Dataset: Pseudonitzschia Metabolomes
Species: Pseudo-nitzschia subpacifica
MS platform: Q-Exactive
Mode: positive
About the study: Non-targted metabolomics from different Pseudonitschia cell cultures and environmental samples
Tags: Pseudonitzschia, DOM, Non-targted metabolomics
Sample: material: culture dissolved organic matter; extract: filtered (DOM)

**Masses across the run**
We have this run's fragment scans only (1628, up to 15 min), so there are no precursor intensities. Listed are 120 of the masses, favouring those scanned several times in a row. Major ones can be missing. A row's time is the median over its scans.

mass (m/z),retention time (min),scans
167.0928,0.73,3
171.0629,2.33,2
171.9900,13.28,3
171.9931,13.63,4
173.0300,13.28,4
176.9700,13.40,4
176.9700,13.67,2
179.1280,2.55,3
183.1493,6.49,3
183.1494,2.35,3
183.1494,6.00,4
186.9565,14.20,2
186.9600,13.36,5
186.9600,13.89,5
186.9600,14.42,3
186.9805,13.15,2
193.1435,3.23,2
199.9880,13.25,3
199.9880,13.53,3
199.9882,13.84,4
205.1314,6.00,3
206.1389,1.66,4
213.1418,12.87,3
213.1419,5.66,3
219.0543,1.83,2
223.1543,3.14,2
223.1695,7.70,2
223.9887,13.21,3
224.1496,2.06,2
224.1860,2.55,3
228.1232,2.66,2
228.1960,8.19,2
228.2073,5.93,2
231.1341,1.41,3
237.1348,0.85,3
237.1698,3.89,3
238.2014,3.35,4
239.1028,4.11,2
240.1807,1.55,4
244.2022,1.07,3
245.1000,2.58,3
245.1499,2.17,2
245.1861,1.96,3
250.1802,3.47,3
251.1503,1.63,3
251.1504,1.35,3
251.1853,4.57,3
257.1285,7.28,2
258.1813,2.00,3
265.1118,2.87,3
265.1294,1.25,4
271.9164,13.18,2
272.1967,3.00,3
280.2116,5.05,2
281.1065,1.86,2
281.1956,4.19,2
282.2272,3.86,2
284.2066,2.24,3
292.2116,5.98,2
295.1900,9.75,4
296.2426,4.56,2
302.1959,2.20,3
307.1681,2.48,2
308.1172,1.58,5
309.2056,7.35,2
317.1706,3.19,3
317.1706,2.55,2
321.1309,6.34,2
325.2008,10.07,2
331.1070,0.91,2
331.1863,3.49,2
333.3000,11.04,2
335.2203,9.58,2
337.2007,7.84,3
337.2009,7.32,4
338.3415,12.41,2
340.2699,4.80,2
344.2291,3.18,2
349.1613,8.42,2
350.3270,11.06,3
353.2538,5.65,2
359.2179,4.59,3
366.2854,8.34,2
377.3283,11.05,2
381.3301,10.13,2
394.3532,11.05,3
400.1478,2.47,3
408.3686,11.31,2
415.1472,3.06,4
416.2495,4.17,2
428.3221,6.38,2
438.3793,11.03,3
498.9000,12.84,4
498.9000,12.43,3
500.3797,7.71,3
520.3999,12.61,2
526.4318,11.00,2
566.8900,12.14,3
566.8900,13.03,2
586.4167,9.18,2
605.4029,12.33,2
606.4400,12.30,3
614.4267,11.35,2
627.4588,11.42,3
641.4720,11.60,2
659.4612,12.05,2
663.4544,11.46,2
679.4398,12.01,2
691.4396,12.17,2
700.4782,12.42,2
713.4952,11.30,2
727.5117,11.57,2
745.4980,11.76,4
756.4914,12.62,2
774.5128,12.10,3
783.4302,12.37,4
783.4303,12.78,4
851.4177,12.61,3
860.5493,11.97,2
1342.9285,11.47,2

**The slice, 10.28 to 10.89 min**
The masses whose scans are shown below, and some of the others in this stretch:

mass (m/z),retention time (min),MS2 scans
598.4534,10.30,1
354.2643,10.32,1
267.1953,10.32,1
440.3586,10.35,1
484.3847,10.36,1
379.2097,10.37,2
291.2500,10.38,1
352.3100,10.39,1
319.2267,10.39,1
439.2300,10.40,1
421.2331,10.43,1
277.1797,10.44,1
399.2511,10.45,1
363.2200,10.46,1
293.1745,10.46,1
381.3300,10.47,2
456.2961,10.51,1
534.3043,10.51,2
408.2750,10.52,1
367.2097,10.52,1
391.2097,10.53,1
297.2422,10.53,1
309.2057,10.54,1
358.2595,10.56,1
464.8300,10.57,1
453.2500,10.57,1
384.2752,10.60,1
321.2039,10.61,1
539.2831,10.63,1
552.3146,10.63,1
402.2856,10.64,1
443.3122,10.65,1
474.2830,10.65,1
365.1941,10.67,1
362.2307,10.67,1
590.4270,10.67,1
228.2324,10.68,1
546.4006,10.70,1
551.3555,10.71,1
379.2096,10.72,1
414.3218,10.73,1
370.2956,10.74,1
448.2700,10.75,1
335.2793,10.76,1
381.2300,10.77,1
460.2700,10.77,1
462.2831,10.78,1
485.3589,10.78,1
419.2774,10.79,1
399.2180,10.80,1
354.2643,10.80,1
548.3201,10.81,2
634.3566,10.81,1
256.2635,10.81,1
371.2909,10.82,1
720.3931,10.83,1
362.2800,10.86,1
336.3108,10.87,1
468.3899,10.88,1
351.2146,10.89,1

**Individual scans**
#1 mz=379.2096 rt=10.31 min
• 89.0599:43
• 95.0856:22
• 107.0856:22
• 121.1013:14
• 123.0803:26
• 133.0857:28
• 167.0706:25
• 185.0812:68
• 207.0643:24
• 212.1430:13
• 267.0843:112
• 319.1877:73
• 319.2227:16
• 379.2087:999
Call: Best ion formula, uncertain: C19H32NaO6+. (p = 0.62).
Peaks: 379.2087 C19H32NaO6+ (precursor); 319.1877 C17H28NaO4+ (C2H4O2 lost); 267.0843 C11H16NaO6+; 185.0812 C9H13O4+; 167.0706 C9H11O3+; 133.0857 C6H13O3+; 123.0803 C8H11O+; 121.1013 C9H13+; 107.0856 C8H11+; 95.0856 C7H11+; 89.0599 C4H9O2+

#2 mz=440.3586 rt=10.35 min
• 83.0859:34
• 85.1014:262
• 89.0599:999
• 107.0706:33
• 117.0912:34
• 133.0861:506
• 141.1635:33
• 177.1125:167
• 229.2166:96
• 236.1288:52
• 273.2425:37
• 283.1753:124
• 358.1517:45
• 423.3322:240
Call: Likely formula C22H46O7 ([M+NH4]+, ion C22H50NO7+). (p = 0.99).
Peaks: 423.3322 C22H47O7+ (NH3 lost); 283.1753 C12H27O7+; 229.2166 C14H29O2+; 177.1125 C8H17O4+; 133.0861 C6H13O3+; 89.0599 C4H9O2+; 85.1014 C6H13+
Possible structures for C22H46O7 [M+NH4]+ (probability): 45% CCCCCCCCCCOCCOCCOCCOCCOCCOCCO; 6% CC(C)CCCCCCCOCCOCCOCCOCCOCCOCCO; 49% none of these

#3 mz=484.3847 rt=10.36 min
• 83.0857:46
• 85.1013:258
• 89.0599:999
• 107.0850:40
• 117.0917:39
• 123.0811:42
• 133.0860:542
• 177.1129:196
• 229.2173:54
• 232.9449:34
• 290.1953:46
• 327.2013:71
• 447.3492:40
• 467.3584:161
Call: Likely formula C24H50O8 ([M+NH4]+, ion C24H54NO8+). (p = 0.97). Class: Organooxygen compounds.
Peaks: 467.3584 C24H51O8+ (NH3 lost); 327.2013 C14H31O8+; 229.2173 C14H29O2+; 177.1129 C8H17O4+; 133.0860 C6H13O3+; 123.0811 C8H11O+; 89.0599 C4H9O2+; 85.1013 C6H13+; 83.0857 C6H11+
Possible structures for C24H50O8 [M+NH4]+ (probability): 49% CCCCCCCCCCOCCOCCOCCOCCOCCOCCOCCO; 4% CC(C)CCCCCCCOCCOCCOCCOCCOCCOCCOCCO; 47% none of these

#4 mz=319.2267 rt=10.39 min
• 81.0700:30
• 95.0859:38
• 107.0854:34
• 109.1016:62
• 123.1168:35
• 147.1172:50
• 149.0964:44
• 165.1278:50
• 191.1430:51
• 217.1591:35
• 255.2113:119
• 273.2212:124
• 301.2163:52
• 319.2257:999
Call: Ion formula C20H31O3+; adduct and structure open. (p = 1.00). Class: Prenol lipids.
Peaks: 319.2257 C20H31O3+ (precursor); 301.2163 C20H29O2+ (H2O lost); 273.2212 C19H29O+ (CH2O2 lost); 255.2113 C19H27+ (CH2O2 + H2O lost); 217.1591 C15H21O+; 191.1430 C13H19O+; 165.1278 C11H17O+; 149.0964 C10H13O+; 147.1172 C11H15+; 123.1168 C9H15+; 109.1016 C8H13+; 107.0854 C8H11+; 95.0859 C7H11+; 81.0700 C6H9+

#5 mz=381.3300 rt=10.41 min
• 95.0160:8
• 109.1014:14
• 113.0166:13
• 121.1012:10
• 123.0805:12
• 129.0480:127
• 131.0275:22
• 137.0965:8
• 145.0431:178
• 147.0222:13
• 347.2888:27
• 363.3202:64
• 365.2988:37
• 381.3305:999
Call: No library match. Formula: undetermined. Precursor loses H2O to 363.3202. Low-mass fragments fit 123.0805 C8H11O+, 121.1012 C9H13+, 109.1014 C8H13+.

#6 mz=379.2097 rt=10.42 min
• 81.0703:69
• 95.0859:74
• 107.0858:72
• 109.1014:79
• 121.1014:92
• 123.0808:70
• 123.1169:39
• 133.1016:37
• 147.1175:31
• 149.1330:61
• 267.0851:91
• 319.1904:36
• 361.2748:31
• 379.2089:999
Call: Best ion formula, uncertain: C19H32NaO6+. This scan alone may not settle the call. (p = 0.82).
Peaks: 379.2089 C19H32NaO6+ (precursor); 319.1904 C19H27O4+; 267.0851 C11H16NaO6+; 149.1330 C11H17+; 147.1175 C11H15+; 133.1016 C10H13+; 123.1169 C9H15+; 123.0808 C8H11O+; 121.1014 C9H13+; 109.1014 C8H13+; 107.0858 C8H11+; 95.0859 C7H11+; 81.0703 C6H9+

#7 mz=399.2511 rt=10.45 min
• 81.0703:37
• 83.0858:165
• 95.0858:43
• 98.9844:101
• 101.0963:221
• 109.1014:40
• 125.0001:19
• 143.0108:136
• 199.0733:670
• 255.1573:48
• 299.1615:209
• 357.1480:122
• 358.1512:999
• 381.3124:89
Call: [M+H]+ of C18H39O7P, probably Tri(butoxyethyl)phosphate, CCCCOCCOP(=O)(OCCOCCCC)OCCOCCCC. (p = 0.86). Class: Organic phosphoric acids and derivatives.
Peaks: 299.1615 C12H28O6P+ (*OP(=O)(OCCOCCCC)OCCOCCCC); 199.0733 C6H16O5P+; 143.0108 C2H8O5P+; 101.0963 C6H13O+ (*CCOCCCC); 98.9844 H4O4P+; 95.0858 C7H11+; 83.0858 C6H11+
Possible structures for C18H39O7P [M+H]+ (probability): 86% Tri(butoxyethyl)phosphate, CCCCOCCOP(=O)(OCCOCCCC)OCCOCCCC; 14% none of these

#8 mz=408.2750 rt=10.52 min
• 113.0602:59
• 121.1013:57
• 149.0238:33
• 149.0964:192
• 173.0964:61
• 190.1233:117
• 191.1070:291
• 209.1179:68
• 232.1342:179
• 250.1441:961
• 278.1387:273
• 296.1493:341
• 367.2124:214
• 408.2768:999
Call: Ion formula C23H38NO5+; adduct and structure open. (p = 0.97). Class: Carboxylic acids and derivatives.
Peaks: 408.2768 C23H38NO5+ (precursor); 296.1493 C15H22NO5+; 278.1387 C15H20NO4+; 250.1441 C14H20NO3+; 232.1342 C14H18NO2+; 209.1179 C12H17O3+; 191.1070 C12H15O2+; 190.1233 C12H16NO+; 173.0964 C12H13O+; 149.0964 C10H13O+; 121.1013 C9H13+; 113.0602 C6H9O2+

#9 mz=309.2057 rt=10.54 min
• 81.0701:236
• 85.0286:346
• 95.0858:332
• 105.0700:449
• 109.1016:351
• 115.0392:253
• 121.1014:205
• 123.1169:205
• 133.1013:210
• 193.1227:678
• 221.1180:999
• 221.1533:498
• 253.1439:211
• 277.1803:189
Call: Likely formula C18H28O4 ([M+H]+, ion C18H29O4+). (p = 0.82).
Peaks: 277.1803 C17H25O3+ (CH4O lost); 253.1439 C14H21O4+ (C4H8 lost); 221.1533 C14H21O2+ (C4H8O2 lost); 221.1180 C13H17O3+ (C5H12O lost); 193.1227 C12H17O2+; 133.1013 C10H13+; 123.1169 C9H15+; 121.1014 C9H13+; 115.0392 C5H7O3+; 109.1016 C8H13+; 105.0700 C8H9+; 95.0858 C7H11+; 85.0286 C4H5O2+; 81.0701 C6H9+

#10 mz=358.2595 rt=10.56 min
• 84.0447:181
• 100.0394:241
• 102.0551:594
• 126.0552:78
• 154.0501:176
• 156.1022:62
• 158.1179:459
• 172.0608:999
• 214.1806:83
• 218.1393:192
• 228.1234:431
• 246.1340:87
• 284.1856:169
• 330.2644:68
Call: Likely formula C19H35NO5 ([M+H]+, ion C19H36NO5+). (p = 0.91). Class: Carboxylic acids and derivatives.
Peaks: 330.2644 C18H36NO4+ (CO lost); 284.1856 C15H26NO4+ (C4H10O lost); 246.1340 C11H20NO5+; 228.1234 C11H18NO4+; 218.1393 C10H20NO4+; 214.1806 C12H24NO2+; 172.0608 C7H10NO4+; 158.1179 C8H16NO2+; 156.1022 C8H14NO2+; 154.0501 C7H8NO3+; 126.0552 C6H8NO2+; 102.0551 C4H8NO2+; 100.0394 C4H6NO2+; 84.0447 C4H6NO+

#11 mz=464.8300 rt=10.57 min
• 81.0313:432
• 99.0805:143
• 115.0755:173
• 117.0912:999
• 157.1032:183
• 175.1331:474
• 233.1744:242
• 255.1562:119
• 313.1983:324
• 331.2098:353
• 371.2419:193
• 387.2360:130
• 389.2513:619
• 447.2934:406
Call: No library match. Formula: undetermined. Low-mass fragments fit 117.0912 C6H13O2+, 115.0755 C6H11O2+, 99.0805 C6H11O+.

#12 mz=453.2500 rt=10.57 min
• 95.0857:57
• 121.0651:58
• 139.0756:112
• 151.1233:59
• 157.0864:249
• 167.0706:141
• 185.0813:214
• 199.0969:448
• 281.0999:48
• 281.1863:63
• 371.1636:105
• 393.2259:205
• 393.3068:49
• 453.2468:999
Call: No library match. Candidate ion formulas, none certain: C25H33N4O4+, score 0.36. Low-mass fragments fit 167.0706 C9H11O3+, 157.0864 C8H13O3+, 151.1233 C9H15N2+, 139.0756 C8H11O2+, 121.0651 C8H9O+, 95.0857 C7H11+.

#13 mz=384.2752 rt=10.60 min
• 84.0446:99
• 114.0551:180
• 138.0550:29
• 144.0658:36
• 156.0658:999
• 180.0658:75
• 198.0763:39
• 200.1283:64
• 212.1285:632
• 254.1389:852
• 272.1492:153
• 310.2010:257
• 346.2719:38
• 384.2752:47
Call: Best ion formula, uncertain: C21H38NO5+. (p = 0.80).
Peaks: 384.2752 C21H38NO5+ (precursor); 310.2010 C17H28NO4+ (C4H10O lost); 272.1492 C13H22NO5+; 254.1389 C13H20NO4+; 212.1285 C11H18NO3+; 200.1283 C10H18NO3+; 180.0658 C9H10NO3+; 156.0658 C7H10NO3+; 114.0551 C5H8NO2+; 84.0446 C4H6NO+

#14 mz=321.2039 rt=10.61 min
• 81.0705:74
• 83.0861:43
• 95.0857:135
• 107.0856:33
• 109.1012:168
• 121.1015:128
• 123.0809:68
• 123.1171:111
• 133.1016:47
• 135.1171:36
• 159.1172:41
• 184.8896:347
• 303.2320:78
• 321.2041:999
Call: Ion formula C17H30NaO4+; adduct and structure open. This ion alone may not settle the call. (p = 0.98).
Peaks: 321.2041 C17H30NaO4+ (precursor); 159.1172 C12H15+; 135.1171 C10H15+; 133.1016 C10H13+; 123.1171 C9H15+; 123.0809 C8H11O+; 121.1015 C9H13+; 109.1012 C8H13+; 107.0856 C8H11+; 95.0857 C7H11+; 83.0861 C6H11+; 81.0705 C6H9+

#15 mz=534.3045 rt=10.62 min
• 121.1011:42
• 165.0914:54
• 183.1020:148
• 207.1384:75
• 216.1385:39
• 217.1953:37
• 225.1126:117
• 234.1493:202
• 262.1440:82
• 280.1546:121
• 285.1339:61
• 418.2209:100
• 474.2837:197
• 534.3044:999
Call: Likely formula C27H45NO8 ([M+Na]+, ion C27H45NNaO8+). (p = 0.85).
Peaks: 534.3044 C27H45NNaO8+ (precursor); 474.2837 C25H41NNaO6+ (C2H4O2 lost); 418.2209 C21H33NNaO6+; 285.1339 C14H21O6+; 280.1546 C15H22NO4+; 262.1440 C15H20NO3+; 234.1493 C14H20NO2+; 225.1126 C12H17O4+; 217.1953 C16H25+; 216.1385 C14H18NO+; 207.1384 C13H19O2+; 183.1020 C10H15O3+; 165.0914 C10H13O2+; 121.1011 C9H13+

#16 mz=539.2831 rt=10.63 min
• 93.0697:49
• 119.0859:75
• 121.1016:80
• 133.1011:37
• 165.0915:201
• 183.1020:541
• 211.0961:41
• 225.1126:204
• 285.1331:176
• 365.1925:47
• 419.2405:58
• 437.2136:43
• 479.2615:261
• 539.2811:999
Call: Likely formula C26H44O10 ([M+Na]+, ion C26H44NaO10+). (p = 0.81).
Peaks: 539.2811 C26H44NaO10+ (precursor); 479.2615 C24H40NaO8+ (C2H4O2 lost); 437.2136 C21H34NaO8+; 419.2405 C22H36NaO6+; 285.1331 C14H21O6+; 225.1126 C12H17O4+; 211.0961 C11H15O4+; 183.1020 C10H15O3+; 165.0915 C10H13O2+; 133.1011 C10H13+; 121.1016 C9H13+; 119.0859 C9H11+; 93.0697 C7H9+

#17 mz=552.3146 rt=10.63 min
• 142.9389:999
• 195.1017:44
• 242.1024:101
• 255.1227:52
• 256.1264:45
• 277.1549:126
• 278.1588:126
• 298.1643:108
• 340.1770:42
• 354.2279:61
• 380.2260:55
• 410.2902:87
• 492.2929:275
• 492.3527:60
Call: Best ion formula, uncertain: C27H47NNaO9+. This ion alone may not settle the call.

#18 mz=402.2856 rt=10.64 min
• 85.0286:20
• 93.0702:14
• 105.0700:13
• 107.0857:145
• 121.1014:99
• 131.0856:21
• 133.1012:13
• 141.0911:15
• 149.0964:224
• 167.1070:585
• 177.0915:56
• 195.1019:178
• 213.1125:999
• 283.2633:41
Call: Best ion formula, uncertain: C21H40NO6+. (p = 0.66).
Peaks: 283.2633 C18H35O2+; 213.1125 C11H17O4+; 195.1019 C11H15O3+; 177.0915 C11H13O2+; 167.1070 C10H15O2+; 149.0964 C10H13O+; 121.1014 C9H13+; 107.0857 C8H11+

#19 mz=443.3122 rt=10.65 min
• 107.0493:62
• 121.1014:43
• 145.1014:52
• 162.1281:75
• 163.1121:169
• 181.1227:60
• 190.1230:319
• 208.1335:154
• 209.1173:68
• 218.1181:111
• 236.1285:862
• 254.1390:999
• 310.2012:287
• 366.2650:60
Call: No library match. Candidate ion formulas, none certain: C23H43N2O6+, score 0.79. Under C23H43N2O6+: assigned ions: 366.2650 C21H36NO4+, 310.2012 C17H28NO4+, 254.1390 C13H20NO4+, 236.1285 C13H18NO3+, 218.1181 C13H16NO2+, 209.1173 C12H17O3+, 208.1335 C12H18NO2+, 190.1230 C12H16NO+, 181.1227 C11H17O2+, 163.1121 C11H15O+, 162.1281 C11H16N+, 145.1014 C11H13+, 121.1014 C9H13+, 107.0493 C7H7O+.

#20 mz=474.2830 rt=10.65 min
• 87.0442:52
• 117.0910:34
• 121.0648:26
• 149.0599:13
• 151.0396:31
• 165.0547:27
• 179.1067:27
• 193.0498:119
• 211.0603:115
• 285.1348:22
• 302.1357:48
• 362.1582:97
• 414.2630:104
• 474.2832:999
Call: Best ion formula, uncertain: C25H41NNaO6+. (p = 0.58).
Peaks: 474.2832 C25H41NNaO6+ (precursor); 414.2630 C23H37NNaO4+ (C2H4O2 lost); 362.1582 C17H25NNaO6+; 302.1357 C15H21NNaO4+; 285.1348 C15H20NNaO3+•; 211.0603 C10H11O5+; 193.0498 C10H9O4+; 179.1067 C11H15O2+; 165.0547 C9H9O3+; 151.0396 C8H7O3+; 149.0599 C9H9O2+; 121.0648 C8H9O+; 117.0910 C6H13O2+; 87.0442 C4H7O2+

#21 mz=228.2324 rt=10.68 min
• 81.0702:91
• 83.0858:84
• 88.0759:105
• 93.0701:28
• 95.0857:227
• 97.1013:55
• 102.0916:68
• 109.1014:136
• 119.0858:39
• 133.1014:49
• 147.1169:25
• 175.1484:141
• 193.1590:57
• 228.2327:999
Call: Likely formula C14H29NO ([M+H]+, ion C14H30NO+). (p = 0.93).
Peaks: 228.2327 C14H30NO+ (precursor); 109.1014 C8H13+; 102.0916 C5H12NO+; 97.1013 C7H13+; 95.0857 C7H11+; 93.0701 C7H9+; 88.0759 C4H10NO+; 83.0858 C6H11+; 81.0702 C6H9+
Possible structures for C14H29NO [M+H]+ (probability): 17% Tetradecanamide, CCCCCCCCCCCCCC(N)=O; 4% NN-Dimethyllauramide, CCCCCCCCCCCC(=O)N(C)C; 79% none of these

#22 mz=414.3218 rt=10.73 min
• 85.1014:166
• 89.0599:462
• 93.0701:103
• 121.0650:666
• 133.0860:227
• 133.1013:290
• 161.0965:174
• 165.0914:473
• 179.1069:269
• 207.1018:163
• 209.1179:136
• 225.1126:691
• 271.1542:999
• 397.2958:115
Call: Ion formula C23H44NO5+; adduct and structure open. (p = 0.99).
Peaks: 397.2958 C23H41O5+ (NH3 lost); 271.1542 C14H23O5+; 225.1126 C12H17O4+; 209.1179 C12H17O3+; 207.1018 C12H15O3+; 179.1069 C11H15O2+; 165.0914 C10H13O2+; 161.0965 C11H13O+; 133.1013 C10H13+; 121.0650 C8H9O+; 93.0701 C7H9+; 85.1014 C6H13+

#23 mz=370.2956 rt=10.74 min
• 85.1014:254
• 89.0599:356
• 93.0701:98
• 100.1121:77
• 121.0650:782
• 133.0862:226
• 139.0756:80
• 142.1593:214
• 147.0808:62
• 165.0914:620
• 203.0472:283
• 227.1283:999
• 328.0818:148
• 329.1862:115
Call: Ion formula C21H40NO4+; adduct and structure open. (p = 1.00).
Peaks: 227.1283 C12H19O4+; 165.0914 C10H13O2+; 147.0808 C10H11O+; 139.0756 C8H11O2+; 121.0650 C8H9O+; 93.0701 C7H9+; 85.1014 C6H13+

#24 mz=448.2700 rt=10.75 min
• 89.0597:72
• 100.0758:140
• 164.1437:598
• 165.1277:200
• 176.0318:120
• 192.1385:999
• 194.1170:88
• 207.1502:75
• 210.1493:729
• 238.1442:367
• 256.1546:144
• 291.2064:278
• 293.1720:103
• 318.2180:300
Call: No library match. Formula: undetermined. Low-mass fragments fit 165.1277 C11H17O+, 164.1437 C11H18N+, 100.0758 C5H10NO+, 89.0597 C4H9O2+.

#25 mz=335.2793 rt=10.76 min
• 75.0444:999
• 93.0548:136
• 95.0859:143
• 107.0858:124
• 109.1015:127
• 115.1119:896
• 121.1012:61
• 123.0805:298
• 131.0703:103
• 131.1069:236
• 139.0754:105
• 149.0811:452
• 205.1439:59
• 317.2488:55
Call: Likely formula C18H38O5 ([M+H]+, ion C18H39O5+). (p = 0.95). Class: Glycerolipids.
Peaks: 205.1439 C10H21O4+; 149.0811 C6H13O4+; 139.0754 C8H11O2+; 131.1069 C7H15O2+; 131.0703 C6H11O3+; 123.0805 C8H11O+; 121.1012 C9H13+; 115.1119 C7H15O+; 109.1015 C8H13+; 107.0858 C8H11+; 95.0859 C7H11+; 93.0548 C3H9O3+; 75.0444 C3H7O2+

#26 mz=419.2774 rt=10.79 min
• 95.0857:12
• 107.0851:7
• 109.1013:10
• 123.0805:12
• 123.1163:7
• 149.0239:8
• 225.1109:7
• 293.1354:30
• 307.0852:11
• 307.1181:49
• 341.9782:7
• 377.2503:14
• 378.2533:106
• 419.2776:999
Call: Best ion formula, uncertain: C23H40NaO5+. This ion alone may not settle the call.

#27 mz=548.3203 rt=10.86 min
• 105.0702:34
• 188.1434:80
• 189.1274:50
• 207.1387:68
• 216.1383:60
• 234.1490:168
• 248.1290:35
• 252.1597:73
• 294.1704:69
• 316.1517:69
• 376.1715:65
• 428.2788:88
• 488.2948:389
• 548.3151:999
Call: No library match. Formula: undetermined. Low-mass fragments fit 105.0702 C8H9+.

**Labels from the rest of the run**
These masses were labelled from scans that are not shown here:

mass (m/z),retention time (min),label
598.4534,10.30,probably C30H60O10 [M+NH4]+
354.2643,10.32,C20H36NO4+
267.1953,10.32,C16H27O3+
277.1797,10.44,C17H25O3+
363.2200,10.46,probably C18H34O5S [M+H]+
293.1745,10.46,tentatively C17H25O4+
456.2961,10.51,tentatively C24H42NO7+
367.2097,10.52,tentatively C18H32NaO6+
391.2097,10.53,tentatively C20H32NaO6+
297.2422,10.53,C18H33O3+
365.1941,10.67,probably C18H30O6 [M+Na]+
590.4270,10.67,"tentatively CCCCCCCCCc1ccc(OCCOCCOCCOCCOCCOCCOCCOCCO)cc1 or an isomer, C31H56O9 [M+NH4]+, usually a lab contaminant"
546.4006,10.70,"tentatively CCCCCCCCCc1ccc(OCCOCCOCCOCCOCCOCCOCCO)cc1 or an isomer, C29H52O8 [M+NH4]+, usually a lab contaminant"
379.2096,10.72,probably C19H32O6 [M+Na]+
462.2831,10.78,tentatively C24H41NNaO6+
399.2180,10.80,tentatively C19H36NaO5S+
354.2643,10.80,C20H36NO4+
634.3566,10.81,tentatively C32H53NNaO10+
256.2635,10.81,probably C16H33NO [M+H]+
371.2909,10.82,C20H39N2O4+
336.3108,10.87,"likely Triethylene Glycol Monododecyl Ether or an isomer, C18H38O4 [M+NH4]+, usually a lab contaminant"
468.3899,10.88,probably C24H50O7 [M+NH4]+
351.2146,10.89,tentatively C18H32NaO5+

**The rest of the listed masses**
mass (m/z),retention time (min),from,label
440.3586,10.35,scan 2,probably C22H46O7 [M+NH4]+
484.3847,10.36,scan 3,probably C24H50O8 [M+NH4]+
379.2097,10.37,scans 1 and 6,tentatively C19H32NaO6+
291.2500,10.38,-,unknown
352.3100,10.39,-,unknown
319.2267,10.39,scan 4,C20H31O3+
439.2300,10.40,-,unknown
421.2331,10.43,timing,"probably [M+Na]+ of the molecule that gives 399.2511 (likely Tri(butoxyethyl)phosphate), usually a lab contaminant"
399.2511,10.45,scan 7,"likely Tri(butoxyethyl)phosphate, C18H39O7P [M+H]+, usually a lab contaminant"
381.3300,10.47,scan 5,unknown
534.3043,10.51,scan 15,probably C27H45NO8 [M+Na]+
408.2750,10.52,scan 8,C23H38NO5+
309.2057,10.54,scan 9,probably C18H28O4 [M+H]+
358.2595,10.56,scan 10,probably C19H35NO5 [M+H]+
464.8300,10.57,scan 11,unknown
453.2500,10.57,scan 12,unknown
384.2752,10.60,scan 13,tentatively C21H38NO5+
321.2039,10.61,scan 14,probably C17H30NaO4+
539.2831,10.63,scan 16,probably C26H44O10 [M+Na]+
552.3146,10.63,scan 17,tentatively C27H47NNaO9+
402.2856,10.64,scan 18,tentatively C21H40NO6+
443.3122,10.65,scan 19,unknown
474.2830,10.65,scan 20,tentatively C25H41NNaO6+
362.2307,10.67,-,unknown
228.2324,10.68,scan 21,probably C14H29NO [M+H]+
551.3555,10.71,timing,"probably [M+Na]+ of the molecule that gives 546.4006 (tentatively CCCCCCCCCc1ccc(OCCOCCOCCOCCOCCOCCOCCO)cc1 or an isomer), usually a lab contaminant"
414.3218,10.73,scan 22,C23H44NO5+
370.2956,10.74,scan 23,C21H40NO4+
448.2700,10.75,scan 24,unknown
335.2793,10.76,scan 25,probably C18H38O5 [M+H]+
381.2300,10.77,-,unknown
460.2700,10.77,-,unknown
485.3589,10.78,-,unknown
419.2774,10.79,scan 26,tentatively C23H40NaO5+
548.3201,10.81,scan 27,unknown
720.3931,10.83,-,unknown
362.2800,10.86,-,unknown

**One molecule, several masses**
- At 10.45 min, 2 masses probably come from one molecule, likely Tri(butoxyethyl)phosphate (C18H39O7P), usually a lab contaminant: 399.2511 [M+H]+ and 421.2331 [M+Na]+.
- At 10.70 min, 2 masses probably come from one molecule, tentatively CCCCCCCCCc1ccc(OCCOCCOCCOCCOCCOCCOCCO)cc1 or an isomer (C29H52O8), usually a lab contaminant: 546.4006 [M+NH4]+ and 551.3555 [M+Na]+.